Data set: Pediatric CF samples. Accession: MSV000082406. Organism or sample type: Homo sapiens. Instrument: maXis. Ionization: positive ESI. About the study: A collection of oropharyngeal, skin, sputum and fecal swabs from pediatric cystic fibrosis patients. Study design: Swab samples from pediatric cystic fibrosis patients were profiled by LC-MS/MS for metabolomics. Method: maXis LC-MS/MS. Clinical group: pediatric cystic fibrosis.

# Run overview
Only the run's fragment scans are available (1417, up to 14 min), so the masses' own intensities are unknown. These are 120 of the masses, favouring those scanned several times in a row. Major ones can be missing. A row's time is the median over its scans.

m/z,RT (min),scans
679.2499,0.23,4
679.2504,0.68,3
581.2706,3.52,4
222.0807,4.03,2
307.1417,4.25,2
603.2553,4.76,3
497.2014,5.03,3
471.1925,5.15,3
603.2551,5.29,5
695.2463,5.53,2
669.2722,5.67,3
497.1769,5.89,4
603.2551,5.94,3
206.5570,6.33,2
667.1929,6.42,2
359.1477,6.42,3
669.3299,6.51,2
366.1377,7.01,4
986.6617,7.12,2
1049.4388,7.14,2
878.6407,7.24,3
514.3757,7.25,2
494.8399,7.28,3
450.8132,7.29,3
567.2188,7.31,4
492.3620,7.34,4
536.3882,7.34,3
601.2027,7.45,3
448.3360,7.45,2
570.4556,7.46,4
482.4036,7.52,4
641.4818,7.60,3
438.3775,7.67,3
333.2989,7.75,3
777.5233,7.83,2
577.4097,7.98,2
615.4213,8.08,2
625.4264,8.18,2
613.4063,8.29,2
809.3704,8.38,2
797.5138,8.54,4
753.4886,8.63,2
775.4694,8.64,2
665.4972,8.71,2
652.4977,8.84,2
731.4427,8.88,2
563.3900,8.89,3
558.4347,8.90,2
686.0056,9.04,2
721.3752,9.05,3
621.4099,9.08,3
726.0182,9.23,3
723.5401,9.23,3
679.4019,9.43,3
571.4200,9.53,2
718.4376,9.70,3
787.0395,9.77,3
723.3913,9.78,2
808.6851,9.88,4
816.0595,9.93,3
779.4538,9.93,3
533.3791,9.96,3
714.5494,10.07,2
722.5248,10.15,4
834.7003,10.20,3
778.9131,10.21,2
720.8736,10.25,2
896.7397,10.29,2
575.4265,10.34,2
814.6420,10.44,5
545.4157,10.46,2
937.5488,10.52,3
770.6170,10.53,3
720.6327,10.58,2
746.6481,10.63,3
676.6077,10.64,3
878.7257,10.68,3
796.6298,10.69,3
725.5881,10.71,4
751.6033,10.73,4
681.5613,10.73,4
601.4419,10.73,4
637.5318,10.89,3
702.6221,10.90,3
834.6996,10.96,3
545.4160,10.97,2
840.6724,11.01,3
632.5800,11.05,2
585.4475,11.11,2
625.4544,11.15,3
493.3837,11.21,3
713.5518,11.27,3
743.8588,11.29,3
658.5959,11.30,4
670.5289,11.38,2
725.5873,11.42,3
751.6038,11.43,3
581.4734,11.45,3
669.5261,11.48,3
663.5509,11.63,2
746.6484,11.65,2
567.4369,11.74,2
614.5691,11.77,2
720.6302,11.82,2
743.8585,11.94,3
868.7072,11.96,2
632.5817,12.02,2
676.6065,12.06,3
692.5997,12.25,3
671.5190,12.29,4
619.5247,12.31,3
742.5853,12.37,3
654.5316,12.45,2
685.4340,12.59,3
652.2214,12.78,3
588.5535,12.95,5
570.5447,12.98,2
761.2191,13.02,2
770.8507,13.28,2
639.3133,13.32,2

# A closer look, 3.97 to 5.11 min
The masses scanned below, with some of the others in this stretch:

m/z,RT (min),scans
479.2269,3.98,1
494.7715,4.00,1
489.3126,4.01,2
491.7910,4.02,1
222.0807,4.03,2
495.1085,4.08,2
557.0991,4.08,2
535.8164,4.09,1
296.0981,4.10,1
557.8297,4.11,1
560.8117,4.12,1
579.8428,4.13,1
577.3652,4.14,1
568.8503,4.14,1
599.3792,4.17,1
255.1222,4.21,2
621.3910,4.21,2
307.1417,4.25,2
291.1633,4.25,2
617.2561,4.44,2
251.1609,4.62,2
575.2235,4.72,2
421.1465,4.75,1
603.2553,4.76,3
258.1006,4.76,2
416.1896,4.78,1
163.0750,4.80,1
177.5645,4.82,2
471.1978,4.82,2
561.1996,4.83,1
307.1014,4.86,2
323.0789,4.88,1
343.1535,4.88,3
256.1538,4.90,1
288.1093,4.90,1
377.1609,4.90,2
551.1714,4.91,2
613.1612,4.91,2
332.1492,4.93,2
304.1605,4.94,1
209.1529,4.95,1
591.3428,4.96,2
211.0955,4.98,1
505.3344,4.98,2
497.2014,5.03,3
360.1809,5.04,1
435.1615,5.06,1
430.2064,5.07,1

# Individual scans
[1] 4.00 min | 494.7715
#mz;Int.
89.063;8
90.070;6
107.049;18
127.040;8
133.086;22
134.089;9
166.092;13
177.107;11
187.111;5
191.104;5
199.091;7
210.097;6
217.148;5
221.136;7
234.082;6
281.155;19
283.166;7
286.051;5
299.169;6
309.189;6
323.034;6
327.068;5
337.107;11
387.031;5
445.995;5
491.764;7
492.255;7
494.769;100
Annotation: Fragments with one fitting formula: 133.086 C6H13O3+, 107.049 C7H7O+. Often a marker: 133.086 (polyethylene glycol unit); isomers are possible.

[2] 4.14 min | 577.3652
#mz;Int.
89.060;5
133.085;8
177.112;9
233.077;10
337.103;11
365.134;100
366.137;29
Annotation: Fragments with one fitting formula: 133.085 C6H13O3+, 89.060 C4H9O2+.

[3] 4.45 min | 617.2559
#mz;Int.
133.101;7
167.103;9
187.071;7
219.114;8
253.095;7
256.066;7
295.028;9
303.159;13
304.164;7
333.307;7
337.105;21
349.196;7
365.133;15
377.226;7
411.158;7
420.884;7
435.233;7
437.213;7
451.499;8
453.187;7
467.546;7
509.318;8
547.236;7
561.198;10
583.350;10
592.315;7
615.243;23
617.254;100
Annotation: Ion formula probably C30H42NaO12+. A better scan would help confirm this.

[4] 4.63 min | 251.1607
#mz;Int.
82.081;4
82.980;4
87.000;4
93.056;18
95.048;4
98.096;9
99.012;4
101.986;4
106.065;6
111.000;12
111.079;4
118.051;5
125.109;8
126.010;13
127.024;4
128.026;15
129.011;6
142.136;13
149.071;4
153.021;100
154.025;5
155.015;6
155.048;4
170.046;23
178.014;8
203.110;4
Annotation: Fragments with one fitting formula: 98.096 C6H12N+.

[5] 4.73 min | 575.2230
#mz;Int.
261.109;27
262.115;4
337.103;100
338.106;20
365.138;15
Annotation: Ion formula probably C31H36NaO9+. Confidence 0.60.

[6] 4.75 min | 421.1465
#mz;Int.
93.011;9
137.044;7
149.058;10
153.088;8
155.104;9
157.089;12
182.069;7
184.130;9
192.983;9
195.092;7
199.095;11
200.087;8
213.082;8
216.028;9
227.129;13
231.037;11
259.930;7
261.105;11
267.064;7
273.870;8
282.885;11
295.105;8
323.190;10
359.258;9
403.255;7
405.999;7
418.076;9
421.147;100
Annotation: Ion formula probably C19H26NaO9+. A better scan would help confirm this.

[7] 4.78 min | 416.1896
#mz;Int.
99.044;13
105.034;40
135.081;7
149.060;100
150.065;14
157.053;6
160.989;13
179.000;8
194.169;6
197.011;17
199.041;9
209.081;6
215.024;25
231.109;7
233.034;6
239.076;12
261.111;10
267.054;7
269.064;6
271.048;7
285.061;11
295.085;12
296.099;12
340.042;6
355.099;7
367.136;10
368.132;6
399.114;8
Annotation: Ion formula probably C19H30NO9+. A better scan would help confirm this.

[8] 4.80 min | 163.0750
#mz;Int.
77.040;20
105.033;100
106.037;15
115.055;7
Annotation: Ion formula C10H11O2+; adduct and structure open. A better scan would help confirm this. Confidence 0.97.

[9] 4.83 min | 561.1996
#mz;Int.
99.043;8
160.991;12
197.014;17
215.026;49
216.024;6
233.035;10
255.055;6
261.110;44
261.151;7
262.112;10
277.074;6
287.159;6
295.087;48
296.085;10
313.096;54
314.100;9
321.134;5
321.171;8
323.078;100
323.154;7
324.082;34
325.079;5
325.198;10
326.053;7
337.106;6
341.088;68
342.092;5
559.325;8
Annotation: Likely formula C29H28F4N2O5 ([M+H]+, ion C29H29F4N2O5+). A better scan would help confirm this. Confidence 0.75.
Chance of each structure for C29H28F4N2O5 [M+H]+: COCCCOC(=O)Cc1ccc(C)cc1OCc1cc(-c2ccnc(CN)c2F)c2occ(C(F)(F)F)c2c1 21%; none of these 79%

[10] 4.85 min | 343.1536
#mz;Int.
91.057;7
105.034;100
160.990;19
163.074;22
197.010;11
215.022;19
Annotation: Tentatively Di(propylene glycol) dibenzoate, CC(COCC(C)OC(=O)c1ccccc1)OC(=O)c1ccccc1 or a related isomer (C20H22O5, [M+H]+). A better scan would help confirm this. Confidence 0.53.
Chance of each structure for C20H22O5 [M+H]+: Di(propylene glycol) dibenzoate, CC(COCC(C)OC(=O)c1ccccc1)OC(=O)c1ccccc1 35%; 2-(2-benzoyloxypropoxy)propyl benzoate, CC(COC(=O)c1ccccc1)OCC(C)OC(=O)c1ccccc1 4%; none of these 61%

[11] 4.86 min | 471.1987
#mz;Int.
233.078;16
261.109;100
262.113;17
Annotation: Likely formula C24H32O8 ([M+Na]+, ion C24H32NaO8+). Confidence 0.81.

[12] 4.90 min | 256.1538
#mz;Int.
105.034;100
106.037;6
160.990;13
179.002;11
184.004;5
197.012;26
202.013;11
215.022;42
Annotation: Likely formula C13H18O4 ([M+NH4]+, ion C13H22NO4+). Much of the strong signal is not assigned to this ion.

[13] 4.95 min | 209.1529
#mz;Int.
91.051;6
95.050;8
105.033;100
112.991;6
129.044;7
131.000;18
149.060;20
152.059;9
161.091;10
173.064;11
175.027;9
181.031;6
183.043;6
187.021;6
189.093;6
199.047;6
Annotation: Ion formula probably C13H21O2+. Confidence 0.71.
Chance of each structure for C13H20O2 [M+H]+: 2-tert-butylperoxypropan-2-ylbenzene, CC(C)(C)OOC(C)(C)c1ccccc1 17%; 2-butan-2-ylperoxypropan-2-ylbenzene, CCC(C)OOC(C)(C)c1ccccc1 3%; 2-[(2-methylpropan-2-yl)oxy]propan-2-yloxybenzene, CC(C)(C)OC(C)(C)Oc1ccccc1 3%; none of these 77%

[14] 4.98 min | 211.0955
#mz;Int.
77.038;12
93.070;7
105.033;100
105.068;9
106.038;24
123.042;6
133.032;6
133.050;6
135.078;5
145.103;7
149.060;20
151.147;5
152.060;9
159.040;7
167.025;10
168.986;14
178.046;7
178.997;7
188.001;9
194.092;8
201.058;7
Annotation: Likely 2-(2-Hydroxyethoxy)ethyl benzoate, O=C(OCCOCCO)c1ccccc1 (C11H14O4, [M+H]+). Confidence 0.71. Likely class: Benzene and substituted derivatives. A better scan would help confirm this.
Chance of each structure for C11H14O4 [M+H]+: 2-(2-Hydroxyethoxy)ethyl benzoate, O=C(OCCOCCO)c1ccccc1 71%; none of these 29%

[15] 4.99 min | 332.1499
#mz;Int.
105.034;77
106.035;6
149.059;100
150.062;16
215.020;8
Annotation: Likely Diethylene glycol dibenzoate, O=C(OCCOCCOC(=O)c1ccccc1)c1ccccc1 (C18H18O5, [M+NH4]+). A better scan would help confirm this. Confidence 0.81.
Chance of each structure for C18H18O5 [M+NH4]+: Diethylene glycol dibenzoate, O=C(OCCOCCOC(=O)c1ccccc1)c1ccccc1 81%; none of these 19%

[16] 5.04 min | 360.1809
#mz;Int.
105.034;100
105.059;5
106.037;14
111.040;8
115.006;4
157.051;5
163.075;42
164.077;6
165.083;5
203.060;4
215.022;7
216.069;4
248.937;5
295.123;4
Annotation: Ion formula probably C20H26NO5+. A better scan would help confirm this. Confidence 0.87.

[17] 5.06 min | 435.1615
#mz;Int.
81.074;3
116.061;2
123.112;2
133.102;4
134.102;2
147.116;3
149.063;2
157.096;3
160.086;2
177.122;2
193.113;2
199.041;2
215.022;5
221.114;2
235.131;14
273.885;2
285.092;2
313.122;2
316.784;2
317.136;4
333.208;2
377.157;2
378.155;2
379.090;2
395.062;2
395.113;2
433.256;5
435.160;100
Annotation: Ion formula probably C20H28NaO9+. A better scan would help confirm this.

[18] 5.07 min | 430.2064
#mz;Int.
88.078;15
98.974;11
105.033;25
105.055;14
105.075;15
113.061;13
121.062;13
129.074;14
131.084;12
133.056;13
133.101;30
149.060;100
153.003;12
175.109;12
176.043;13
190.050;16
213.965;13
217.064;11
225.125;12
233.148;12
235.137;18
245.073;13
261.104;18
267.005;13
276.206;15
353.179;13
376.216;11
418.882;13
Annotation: Ion formula probably C20H32NO9+. A better scan would help confirm this.

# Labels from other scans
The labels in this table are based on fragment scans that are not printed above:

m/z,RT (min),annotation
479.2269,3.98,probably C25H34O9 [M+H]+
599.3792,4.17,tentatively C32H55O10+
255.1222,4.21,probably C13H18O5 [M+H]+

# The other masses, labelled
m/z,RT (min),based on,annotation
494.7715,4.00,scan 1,no label
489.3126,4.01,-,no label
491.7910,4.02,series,"probably an ethoxylated polymer, in a series with steps of C2H4O"
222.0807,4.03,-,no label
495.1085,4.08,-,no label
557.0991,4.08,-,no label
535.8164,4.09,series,"probably an ethoxylated polymer, in a series with steps of C2H4O"
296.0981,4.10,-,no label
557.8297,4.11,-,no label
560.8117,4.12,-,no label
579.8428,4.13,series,"probably an ethoxylated polymer, in a series with steps of C2H4O"
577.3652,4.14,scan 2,no label
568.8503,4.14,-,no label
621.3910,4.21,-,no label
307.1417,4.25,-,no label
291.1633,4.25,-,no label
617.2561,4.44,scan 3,tentatively C30H42NaO12+
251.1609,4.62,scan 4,no label
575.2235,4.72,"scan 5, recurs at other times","tentatively C31H36NaO9+ (perhaps background, or a peak's tail)"
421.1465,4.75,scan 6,tentatively C19H26NaO9+
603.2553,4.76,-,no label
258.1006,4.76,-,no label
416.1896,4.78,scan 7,tentatively C19H30NO9+
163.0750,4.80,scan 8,probably C10H11O2+
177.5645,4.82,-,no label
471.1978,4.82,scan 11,probably C24H32O8 [M+Na]+
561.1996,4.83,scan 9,probably C29H28F4N2O5 [M+H]+
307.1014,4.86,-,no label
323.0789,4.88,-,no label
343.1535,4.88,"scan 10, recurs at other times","tentatively Di(propylene glycol) dibenzoate or an isomer, C20H22O5 [M+H]+, usually a lab contaminant (perhaps background, or a peak's tail)"
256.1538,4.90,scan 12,probably C13H18O4 [M+NH4]+ (the spectrum may be mixed)
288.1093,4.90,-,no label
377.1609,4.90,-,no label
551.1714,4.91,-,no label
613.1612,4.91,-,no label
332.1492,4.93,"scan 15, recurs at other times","likely Diethylene glycol dibenzoate, C18H18O5 [M+NH4]+, usually a lab contaminant (perhaps background, or a peak's tail)"
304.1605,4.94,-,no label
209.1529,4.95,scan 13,tentatively C13H21O2+
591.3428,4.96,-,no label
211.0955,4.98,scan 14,"likely 2-(2-Hydroxyethoxy)ethyl benzoate, C11H14O4 [M+H]+, usually a lab contaminant"
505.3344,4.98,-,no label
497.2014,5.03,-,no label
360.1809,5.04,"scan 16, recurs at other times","tentatively C20H26NO5+ (perhaps background, or a peak's tail)"
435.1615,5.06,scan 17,tentatively C20H28NaO9+
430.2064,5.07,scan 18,tentatively C20H32NO9+